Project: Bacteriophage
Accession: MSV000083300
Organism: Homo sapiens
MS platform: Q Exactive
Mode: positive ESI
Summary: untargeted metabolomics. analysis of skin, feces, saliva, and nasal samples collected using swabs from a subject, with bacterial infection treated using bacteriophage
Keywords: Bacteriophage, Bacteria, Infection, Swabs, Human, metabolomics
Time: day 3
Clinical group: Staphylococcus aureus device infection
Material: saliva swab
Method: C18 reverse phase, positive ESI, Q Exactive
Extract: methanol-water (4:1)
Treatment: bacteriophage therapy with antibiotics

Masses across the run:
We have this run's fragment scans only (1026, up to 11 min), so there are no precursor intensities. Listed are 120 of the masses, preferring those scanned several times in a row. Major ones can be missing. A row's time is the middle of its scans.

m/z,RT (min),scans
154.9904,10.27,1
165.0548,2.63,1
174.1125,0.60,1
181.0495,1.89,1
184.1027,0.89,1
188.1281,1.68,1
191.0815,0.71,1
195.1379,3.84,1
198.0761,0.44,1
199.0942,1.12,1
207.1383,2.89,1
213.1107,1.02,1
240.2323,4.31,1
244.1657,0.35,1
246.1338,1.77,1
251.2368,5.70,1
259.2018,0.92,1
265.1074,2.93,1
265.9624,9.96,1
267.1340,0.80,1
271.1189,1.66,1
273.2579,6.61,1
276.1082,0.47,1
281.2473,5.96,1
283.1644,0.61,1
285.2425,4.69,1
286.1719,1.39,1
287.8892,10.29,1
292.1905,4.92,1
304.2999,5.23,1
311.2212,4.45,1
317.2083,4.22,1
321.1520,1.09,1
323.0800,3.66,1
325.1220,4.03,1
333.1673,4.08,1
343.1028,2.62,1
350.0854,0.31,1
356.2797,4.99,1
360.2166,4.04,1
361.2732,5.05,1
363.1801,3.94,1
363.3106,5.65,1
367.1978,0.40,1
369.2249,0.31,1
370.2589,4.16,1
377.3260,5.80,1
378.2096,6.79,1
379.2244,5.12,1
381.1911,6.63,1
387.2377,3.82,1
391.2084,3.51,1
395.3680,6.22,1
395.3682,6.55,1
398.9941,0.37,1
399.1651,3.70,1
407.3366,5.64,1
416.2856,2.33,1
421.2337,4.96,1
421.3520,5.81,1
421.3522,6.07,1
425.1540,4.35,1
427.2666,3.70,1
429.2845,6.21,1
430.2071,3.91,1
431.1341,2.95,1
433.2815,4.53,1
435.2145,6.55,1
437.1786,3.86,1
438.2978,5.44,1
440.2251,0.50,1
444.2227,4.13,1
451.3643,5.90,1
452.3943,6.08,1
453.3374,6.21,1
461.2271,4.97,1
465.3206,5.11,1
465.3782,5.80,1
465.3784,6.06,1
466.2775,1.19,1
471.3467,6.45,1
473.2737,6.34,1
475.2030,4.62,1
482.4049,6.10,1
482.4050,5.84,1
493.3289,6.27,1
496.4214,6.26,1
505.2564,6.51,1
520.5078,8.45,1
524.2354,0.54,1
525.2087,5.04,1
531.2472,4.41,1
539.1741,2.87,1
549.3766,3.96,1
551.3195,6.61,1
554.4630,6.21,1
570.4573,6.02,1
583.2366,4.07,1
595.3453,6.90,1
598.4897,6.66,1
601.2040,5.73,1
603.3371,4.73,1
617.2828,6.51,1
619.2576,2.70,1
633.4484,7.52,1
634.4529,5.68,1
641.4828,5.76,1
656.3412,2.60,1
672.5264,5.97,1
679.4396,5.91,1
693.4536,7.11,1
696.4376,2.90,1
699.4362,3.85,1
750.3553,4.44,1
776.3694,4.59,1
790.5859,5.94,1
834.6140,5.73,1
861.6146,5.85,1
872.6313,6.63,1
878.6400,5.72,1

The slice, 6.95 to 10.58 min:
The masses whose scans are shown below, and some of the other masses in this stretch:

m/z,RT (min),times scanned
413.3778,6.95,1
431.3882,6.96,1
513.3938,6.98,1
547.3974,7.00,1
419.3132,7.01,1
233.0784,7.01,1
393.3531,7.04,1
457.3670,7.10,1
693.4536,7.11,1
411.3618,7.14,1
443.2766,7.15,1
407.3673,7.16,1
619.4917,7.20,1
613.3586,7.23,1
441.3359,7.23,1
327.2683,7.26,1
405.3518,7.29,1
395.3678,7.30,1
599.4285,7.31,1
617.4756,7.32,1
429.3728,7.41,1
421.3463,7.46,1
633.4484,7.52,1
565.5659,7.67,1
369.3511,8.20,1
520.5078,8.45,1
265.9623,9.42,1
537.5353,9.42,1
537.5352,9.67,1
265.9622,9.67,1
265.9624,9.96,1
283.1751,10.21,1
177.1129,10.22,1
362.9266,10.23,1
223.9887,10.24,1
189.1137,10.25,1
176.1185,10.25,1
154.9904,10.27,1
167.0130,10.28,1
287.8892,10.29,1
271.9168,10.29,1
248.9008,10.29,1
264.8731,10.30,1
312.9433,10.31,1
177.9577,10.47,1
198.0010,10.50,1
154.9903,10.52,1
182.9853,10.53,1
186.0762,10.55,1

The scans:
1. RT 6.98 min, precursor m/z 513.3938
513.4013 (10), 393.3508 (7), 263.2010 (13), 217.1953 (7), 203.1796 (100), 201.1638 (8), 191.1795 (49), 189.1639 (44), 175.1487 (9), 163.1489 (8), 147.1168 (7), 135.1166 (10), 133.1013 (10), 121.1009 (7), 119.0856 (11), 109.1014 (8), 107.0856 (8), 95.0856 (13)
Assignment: The ion is C33H53O4+. Class: Prenol lipids.
Fragment ions:
- 95.0856 = C7H11+
- 107.0856 = C8H11+
- 109.1014 = C8H13+
- 119.0856 = C9H11+
- 121.1009 = C9H13+
- 133.1013 = C10H13+
- 135.1166 = C10H15+
- 147.1168 = C11H15+
- 163.1489 = C12H19+
- 175.1487 = C13H19+
- 189.1639 = C14H21+
- 191.1795 = C14H23+
- 201.1638 = C15H21+
- 203.1796 = C15H23+
- 217.1953 = C16H25+
- 263.2010 = C17H27O2+
- 393.3508 = C29H45+

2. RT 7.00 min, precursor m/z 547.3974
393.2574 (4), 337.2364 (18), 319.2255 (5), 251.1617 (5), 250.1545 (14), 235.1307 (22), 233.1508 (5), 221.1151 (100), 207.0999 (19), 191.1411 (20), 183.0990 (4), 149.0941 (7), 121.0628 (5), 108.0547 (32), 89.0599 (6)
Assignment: Ion formula probably C31H56NaO6+. This ion alone may not settle the call.
Fragment ions:
- 121.0628 = C6H10NaO+
- 149.0941 = C8H14NaO+
- 183.0990 = C8H16NaO3+
- 191.1411 = C11H20NaO+
- 207.0999 = C10H16NaO3+
- 221.1151 = C11H18NaO3+
- 233.1508 = C13H22NaO2+
- 235.1307 = C12H20NaO3+
- 251.1617 = C13H24NaO3+
- 319.2255 = C18H32NaO3+

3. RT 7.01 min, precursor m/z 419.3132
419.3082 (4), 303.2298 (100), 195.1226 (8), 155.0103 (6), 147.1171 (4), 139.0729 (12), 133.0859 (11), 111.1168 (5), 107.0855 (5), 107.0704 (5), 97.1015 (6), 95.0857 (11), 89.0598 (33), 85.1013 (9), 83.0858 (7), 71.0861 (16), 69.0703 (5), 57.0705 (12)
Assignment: Ion C24H44NaO4+, likely [M+Na]+ of C24H44O4; structure open. Class: Fatty Acyls.
Fragment ions:
- 57.0705 = C4H9+
- 69.0703 = C5H9+
- 71.0861 = C5H11+
- 83.0858 = C6H11+
- 85.1013 = C6H13+
- 95.0857 = C7H11+
- 97.1015 = C7H13+
- 107.0704 = C4H11O3+
- 107.0855 = C8H11+
- 111.1168 = C8H15+
- 139.0729 = C6H12NaO2+
- 147.1171 = C11H15+
- 303.2298 = C18H32NaO2+

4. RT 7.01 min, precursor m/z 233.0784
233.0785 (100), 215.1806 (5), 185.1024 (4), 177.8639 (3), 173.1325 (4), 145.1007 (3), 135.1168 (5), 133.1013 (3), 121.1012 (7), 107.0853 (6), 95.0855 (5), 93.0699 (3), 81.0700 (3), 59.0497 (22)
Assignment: Ion formula probably C11H14NaO4+.
Fragment ions:
- 59.0497 = C3H7O+
- 81.0700 = C6H9+
- 93.0699 = C7H9+
- 95.0855 = C7H11+
- 107.0853 = C8H11+
- 121.1012 = C9H13+
- 233.0785 = C11H14NaO4+ (precursor)

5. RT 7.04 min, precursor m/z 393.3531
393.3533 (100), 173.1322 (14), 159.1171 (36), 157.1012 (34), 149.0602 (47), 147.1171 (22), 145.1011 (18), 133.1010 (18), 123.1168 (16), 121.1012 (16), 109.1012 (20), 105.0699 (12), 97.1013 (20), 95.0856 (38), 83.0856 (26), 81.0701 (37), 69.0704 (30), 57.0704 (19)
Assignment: Low-mass fragments fit 173.1322 C13H17+, 159.1171 C12H15+, 157.1012 C12H13+, 147.1171 C11H15+, 145.1011 C11H13+, 133.1010 C10H13+, 123.1168 C9H15+, 121.1012 C9H13+, 109.1012 C8H13+, 105.0699 C8H9+, 97.1013 C7H13+, 95.0856 C7H11+, 83.0856 C6H11+, 81.0701 C6H9+, 69.0704 C5H9+, 57.0704 C4H9+.

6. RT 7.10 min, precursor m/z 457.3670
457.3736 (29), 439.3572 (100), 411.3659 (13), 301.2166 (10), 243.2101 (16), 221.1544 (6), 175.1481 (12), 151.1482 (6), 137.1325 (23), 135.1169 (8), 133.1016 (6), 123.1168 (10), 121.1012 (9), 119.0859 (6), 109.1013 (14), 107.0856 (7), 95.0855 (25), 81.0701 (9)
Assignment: Ion C30H49O3+, likely [M+H]+ of C30H48O3; structure open.
Fragment ions:
- 81.0701 = C6H9+
- 95.0855 = C7H11+
- 107.0856 = C8H11+
- 109.1013 = C8H13+
- 119.0859 = C9H11+
- 121.1012 = C9H13+
- 123.1168 = C9H15+
- 133.1016 = C10H13+
- 135.1169 = C10H15+
- 137.1325 = C10H17+
- 151.1482 = C11H19+
- 175.1481 = C13H19+
- 221.1544 = C14H21O2+
- 243.2101 = C18H27+
- 301.2166 = C20H29O2+
- 439.3572 = C30H47O2+ (loss of H2O)

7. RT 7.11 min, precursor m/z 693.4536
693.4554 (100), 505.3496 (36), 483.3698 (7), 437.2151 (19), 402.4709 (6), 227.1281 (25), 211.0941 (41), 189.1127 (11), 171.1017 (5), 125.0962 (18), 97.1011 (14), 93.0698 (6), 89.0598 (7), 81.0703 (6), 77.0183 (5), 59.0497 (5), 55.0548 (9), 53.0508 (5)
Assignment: Ion formula probably C37H66NaO10+.
Fragment ions:
- 55.0548 = C4H7+
- 59.0497 = C3H7O+
- 81.0703 = C6H9+
- 93.0698 = C7H9+
- 97.1011 = C7H13+
- 125.0962 = C8H13O+
- 171.1017 = C9H15O3+
- 189.1127 = C9H17O4+
- 211.0941 = C9H16NaO4+
- 227.1281 = C12H19O4+
- 437.2151 = C21H34NaO8+
- 483.3698 = C28H51O6+
- 505.3496 = C28H50NaO6+
- 693.4554 = C37H66NaO10+ (precursor)

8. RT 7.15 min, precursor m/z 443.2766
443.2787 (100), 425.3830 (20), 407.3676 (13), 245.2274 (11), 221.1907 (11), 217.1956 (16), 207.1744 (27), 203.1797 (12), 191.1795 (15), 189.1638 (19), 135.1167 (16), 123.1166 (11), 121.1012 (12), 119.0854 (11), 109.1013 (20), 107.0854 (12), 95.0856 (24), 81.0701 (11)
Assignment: Ion formula probably C25H40NaO5+.
Fragment ions:
- 81.0701 = C6H9+
- 95.0856 = C7H11+
- 107.0854 = C8H11+
- 109.1013 = C8H13+
- 119.0854 = C9H11+
- 121.1012 = C9H13+
- 123.1166 = C9H15+
- 135.1167 = C10H15+
- 189.1638 = C14H21+
- 191.1795 = C14H23+
- 203.1797 = C15H23+
- 207.1744 = C14H23O+
- 217.1956 = C16H25+
- 221.1907 = C15H25O+
- 245.2274 = C18H29+
- 443.2787 = C25H40NaO5+ (precursor)

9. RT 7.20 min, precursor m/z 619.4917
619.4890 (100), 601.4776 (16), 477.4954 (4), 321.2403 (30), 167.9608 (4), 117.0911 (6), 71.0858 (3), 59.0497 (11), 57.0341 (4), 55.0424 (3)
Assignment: Ion formula probably C36H68NaO6+.
Fragment ions:
- 57.0341 = C3H5O+
- 59.0497 = C3H7O+
- 71.0858 = C5H11+
- 117.0911 = C6H13O2+
- 321.2403 = C18H34NaO3+
- 619.4890 = C36H68NaO6+ (precursor)

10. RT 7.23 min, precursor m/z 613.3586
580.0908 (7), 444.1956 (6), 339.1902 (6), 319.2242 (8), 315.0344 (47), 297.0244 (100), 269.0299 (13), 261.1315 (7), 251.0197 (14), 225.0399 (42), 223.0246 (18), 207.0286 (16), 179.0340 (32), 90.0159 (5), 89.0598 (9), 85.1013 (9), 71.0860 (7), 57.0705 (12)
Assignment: Low-mass fragments fit 89.0598 C4H9O2+, 85.1013 C6H13+, 71.0860 C5H11+, 57.0705 C4H9+.

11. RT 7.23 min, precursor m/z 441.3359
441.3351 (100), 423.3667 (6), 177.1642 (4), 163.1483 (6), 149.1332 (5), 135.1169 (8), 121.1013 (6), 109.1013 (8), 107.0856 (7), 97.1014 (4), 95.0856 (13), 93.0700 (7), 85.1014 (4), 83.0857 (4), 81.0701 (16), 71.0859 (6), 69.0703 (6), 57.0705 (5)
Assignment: Ion formula probably C29H45O3+. A better scan would help confirm this.
Fragment ions:
- 57.0705 = C4H9+
- 69.0703 = C5H9+
- 71.0859 = C5H11+
- 81.0701 = C6H9+
- 83.0857 = C6H11+
- 85.1014 = C6H13+
- 93.0700 = C7H9+
- 95.0856 = C7H11+
- 97.1014 = C7H13+
- 107.0856 = C8H11+
- 109.1013 = C8H13+
- 121.1013 = C9H13+
- 135.1169 = C10H15+
- 149.1332 = C11H17+
- 163.1483 = C12H19+
- 177.1642 = C13H21+
- 441.3351 = C29H45O3+ (precursor)

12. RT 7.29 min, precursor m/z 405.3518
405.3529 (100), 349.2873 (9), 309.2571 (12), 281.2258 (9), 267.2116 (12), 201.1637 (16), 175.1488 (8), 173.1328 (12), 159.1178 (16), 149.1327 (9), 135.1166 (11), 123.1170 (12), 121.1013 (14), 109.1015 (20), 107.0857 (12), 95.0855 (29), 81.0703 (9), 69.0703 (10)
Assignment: The ion is C30H45+.
Fragment ions:
- 69.0703 = C5H9+
- 81.0703 = C6H9+
- 95.0855 = C7H11+
- 107.0857 = C8H11+
- 109.1015 = C8H13+
- 121.1013 = C9H13+
- 123.1170 = C9H15+
- 135.1166 = C10H15+
- 149.1327 = C11H17+
- 159.1178 = C12H15+
- 173.1328 = C13H17+
- 175.1488 = C13H19+
- 201.1637 = C15H21+
- 267.2116 = C20H27+
- 281.2258 = C21H29+
- 309.2571 = C23H33+ (loss of C7H12)
- 405.3529 = C30H45+ (precursor)

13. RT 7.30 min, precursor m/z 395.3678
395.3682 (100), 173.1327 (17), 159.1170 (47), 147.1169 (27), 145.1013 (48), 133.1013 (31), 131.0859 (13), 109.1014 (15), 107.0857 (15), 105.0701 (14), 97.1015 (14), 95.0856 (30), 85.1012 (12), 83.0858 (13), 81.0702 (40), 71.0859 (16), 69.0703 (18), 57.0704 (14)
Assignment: Ion C29H47+, likely [M+H-2H2O]+ of C29H50O2; structure open. Class: Steroids and steroid derivatives.
Fragment ions:
- 57.0704 = C4H9+
- 69.0703 = C5H9+
- 71.0859 = C5H11+
- 81.0702 = C6H9+
- 83.0858 = C6H11+
- 85.1012 = C6H13+
- 95.0856 = C7H11+
- 97.1015 = C7H13+
- 105.0701 = C8H9+
- 107.0857 = C8H11+
- 109.1014 = C8H13+
- 131.0859 = C10H11+
- 133.1013 = C10H13+
- 145.1013 = C11H13+
- 147.1169 = C11H15+
- 159.1170 = C12H15+
- 173.1327 = C13H17+
- 395.3682 = C29H47+ (precursor)

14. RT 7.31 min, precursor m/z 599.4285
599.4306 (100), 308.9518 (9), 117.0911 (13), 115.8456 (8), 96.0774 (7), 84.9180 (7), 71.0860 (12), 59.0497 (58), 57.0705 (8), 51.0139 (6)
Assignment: Low-mass fragments fit 117.0911 C6H13O2+, 71.0860 C5H11+, 59.0497 C3H7O+, 57.0705 C4H9+. Formula candidates: C30H64O9P+, score 0.42.

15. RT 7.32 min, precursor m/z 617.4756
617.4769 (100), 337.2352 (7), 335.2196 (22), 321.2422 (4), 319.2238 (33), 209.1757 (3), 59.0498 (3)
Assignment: Formula candidates: C36H66NaO6+, score 0.10.

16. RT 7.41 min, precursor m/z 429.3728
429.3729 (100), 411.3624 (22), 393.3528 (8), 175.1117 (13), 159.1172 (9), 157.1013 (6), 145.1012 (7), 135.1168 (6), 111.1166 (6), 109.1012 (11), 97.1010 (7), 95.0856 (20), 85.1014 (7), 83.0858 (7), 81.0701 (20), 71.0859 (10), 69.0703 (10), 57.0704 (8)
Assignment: Tentatively CCC(CCC(C)C1CCC2C3C(=O)C=C4CC(O)CCC4(C)C3CCC12C)C(C)C or a related isomer (C29H48O2, [M+H]+). Class: Steroids and steroid derivatives.
Structure candidates for C29H48O2 [M+H]+, most likely first:
- 0.38 CCC(CCC(C)C1CCC2C3C(=O)C=C4CC(O)CCC4(C)C3CCC12C)C(C)C
- 0.08 Stigmastane-3,6-dione, CCC(CCC(C)C1CCC2C3CC(=O)C4CC(=O)CCC4(C)C3CCC12C)C(C)C
- 0.04 CCC(CCC(C)C1CCC2C3C(C=O)=C4CC(O)CCC4(C)C3CCC12C)C(C)C
- 0.03 CCC(CCC(C)C1CCC2C3C(=O)C(=O)C4CCCCC4(C)C3CCC12C)C(C)C
- 0.47 something else
Fragment ions:
- 57.0704 = C4H9+
- 69.0703 = C5H9+
- 71.0859 = C5H11+
- 81.0701 = C6H9+
- 83.0858 = C6H11+
- 85.1014 = C6H13+
- 95.0856 = C7H11+
- 97.1010 = C7H13+
- 109.1012 = C8H13+
- 111.1166 = C8H15+
- 135.1168 = C10H15+
- 145.1012 = C11H13+
- 157.1013 = C12H13+
- 159.1172 = C12H15+
- 175.1117 = C12H15O+
- 393.3528 = C29H45+ (loss of 2 H2O)
- 411.3624 = C29H47O+ (loss of H2O)
- 429.3729 = C29H49O2+ (precursor)

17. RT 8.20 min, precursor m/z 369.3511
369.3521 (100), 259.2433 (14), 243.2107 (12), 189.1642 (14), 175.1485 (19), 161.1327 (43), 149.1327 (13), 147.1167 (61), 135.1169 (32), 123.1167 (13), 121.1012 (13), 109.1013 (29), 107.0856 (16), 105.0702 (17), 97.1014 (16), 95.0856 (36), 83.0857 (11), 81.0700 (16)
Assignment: The ion is C27H45+. Class: Steroids and steroid derivatives.
Fragment ions:
- 81.0700 = C6H9+
- 83.0857 = C6H11+
- 95.0856 = C7H11+
- 97.1014 = C7H13+
- 105.0702 = C8H9+
- 107.0856 = C8H11+
- 109.1013 = C8H13+
- 121.1012 = C9H13+
- 123.1167 = C9H15+
- 135.1169 = C10H15+
- 147.1167 = C11H15+
- 149.1327 = C11H17+
- 161.1327 = C12H17+
- 175.1485 = C13H19+
- 189.1642 = C14H21+
- 243.2107 = C18H27+
- 369.3521 = C27H45+ (precursor)

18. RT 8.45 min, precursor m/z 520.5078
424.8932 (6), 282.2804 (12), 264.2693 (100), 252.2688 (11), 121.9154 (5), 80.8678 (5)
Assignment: ceramide; Cer 18:1;O2/16:0; C34H67NO3; [M+H-H2O]+.
Fragment ions:
- 252.2688 = C17H34N+
- 264.2693 = C18H34N+
- 282.2804 = C18H36NO+

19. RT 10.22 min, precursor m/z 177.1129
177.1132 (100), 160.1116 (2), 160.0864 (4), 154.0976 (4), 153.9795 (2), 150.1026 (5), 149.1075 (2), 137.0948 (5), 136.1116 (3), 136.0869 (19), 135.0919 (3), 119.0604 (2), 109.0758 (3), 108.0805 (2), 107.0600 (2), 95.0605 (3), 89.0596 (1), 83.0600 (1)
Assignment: The ion is C9H13N4+.
Fragment ions:
- 83.0600 = C4H7N2+ (loss of C5H6N2)
- 95.0605 = C5H7N2+ (loss of C4H6N2)
- 107.0600 = C6H7N2+ (loss of C3H6N2)
- 108.0805 = C7H10N+ (loss of C2H3N3)
- 109.0758 = C6H9N2+ (loss of C3H4N2)
- 119.0604 = C7H7N2+ (loss of C2H6N2)
- 135.0919 = C8H11N2+ (loss of CH2N2)
- 136.0869 = C7H10N3+ (loss of C2H3N)
- 137.0948 = C7H11N3+•
- 150.1026 = C8H12N3+ (loss of HCN)
- 160.0864 = C9H10N3+ (loss of NH3)
- 177.1132 = C9H13N4+ (precursor)

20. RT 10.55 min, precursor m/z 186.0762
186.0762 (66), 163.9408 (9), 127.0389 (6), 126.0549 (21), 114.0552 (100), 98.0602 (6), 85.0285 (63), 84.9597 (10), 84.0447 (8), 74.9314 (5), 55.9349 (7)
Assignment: The ion is C8H12NO4+.
Fragment ions:
- 84.0447 = C4H6NO+
- 85.0285 = C4H5O2+
- 98.0602 = C5H8NO+ (loss of C3H4O3)
- 114.0552 = C5H8NO2+ (loss of C3H4O2)
- 126.0549 = C6H8NO2+ (loss of C2H4O2)
- 127.0389 = C6H7O3+ (loss of C2H5NO)
- 186.0762 = C8H12NO4+ (precursor)

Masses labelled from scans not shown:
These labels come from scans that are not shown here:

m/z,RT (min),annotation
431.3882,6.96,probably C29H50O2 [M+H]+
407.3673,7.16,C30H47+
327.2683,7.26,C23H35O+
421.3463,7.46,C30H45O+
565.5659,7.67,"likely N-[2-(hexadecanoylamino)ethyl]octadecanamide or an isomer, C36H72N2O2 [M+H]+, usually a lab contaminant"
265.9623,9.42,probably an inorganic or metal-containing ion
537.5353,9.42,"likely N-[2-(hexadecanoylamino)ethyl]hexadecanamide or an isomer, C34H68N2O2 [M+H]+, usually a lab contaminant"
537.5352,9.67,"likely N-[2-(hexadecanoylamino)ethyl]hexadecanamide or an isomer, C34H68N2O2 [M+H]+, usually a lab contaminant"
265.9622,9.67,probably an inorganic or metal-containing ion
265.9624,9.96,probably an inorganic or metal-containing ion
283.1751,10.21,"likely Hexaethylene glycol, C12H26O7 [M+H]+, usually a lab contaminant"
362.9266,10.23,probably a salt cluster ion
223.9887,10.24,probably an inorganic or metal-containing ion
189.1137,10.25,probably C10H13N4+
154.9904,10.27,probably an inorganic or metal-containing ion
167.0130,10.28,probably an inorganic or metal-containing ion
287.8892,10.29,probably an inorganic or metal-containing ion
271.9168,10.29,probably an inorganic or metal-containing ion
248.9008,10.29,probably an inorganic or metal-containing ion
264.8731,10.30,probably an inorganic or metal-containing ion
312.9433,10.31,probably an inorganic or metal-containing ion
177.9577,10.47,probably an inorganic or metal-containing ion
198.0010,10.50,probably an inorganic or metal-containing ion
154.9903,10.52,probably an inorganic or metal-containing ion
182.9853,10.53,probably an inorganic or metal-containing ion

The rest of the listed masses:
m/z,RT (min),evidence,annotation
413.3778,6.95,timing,probably [M+H-H2O]+ of the molecule that gives 431.3882 (C29H50O2)
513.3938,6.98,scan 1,C33H53O4+
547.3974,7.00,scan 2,tentatively C31H56NaO6+
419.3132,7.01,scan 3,probably C24H44O4 [M+Na]+
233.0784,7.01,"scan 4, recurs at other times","tentatively C11H14NaO4+ (perhaps background, or a peak's tail)"
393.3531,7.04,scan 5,unknown
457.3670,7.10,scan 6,probably C30H48O3 [M+H]+
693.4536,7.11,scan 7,tentatively C37H66NaO10+
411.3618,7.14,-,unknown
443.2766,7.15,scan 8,tentatively C25H40NaO5+
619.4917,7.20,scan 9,tentatively C36H68NaO6+
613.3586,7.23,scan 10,unknown
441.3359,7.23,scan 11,tentatively C29H45O3+
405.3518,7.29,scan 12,C30H45+
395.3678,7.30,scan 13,probably C29H50O2 [M+H-2H2O]+
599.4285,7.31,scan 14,unknown
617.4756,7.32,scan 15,unknown
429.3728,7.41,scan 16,"tentatively CCC(CCC(C)C1CCC2C3C(=O)C=C4CC(O)CCC4(C)C3CCC12C)C(C)C or an isomer, C29H48O2 [M+H]+"
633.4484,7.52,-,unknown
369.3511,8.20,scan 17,C27H45+
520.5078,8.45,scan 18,"Cer 18:1;O2/16:0, C34H67NO3 [M+H-H2O]+"
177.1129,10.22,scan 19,C9H13N4+
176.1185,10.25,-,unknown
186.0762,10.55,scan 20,C8H12NO4+

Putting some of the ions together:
- At 6.96 min, 2 masses probably come from one molecule, C29H50O2: 431.3882 [M+H]+ and 413.3778 [M+H-H2O]+.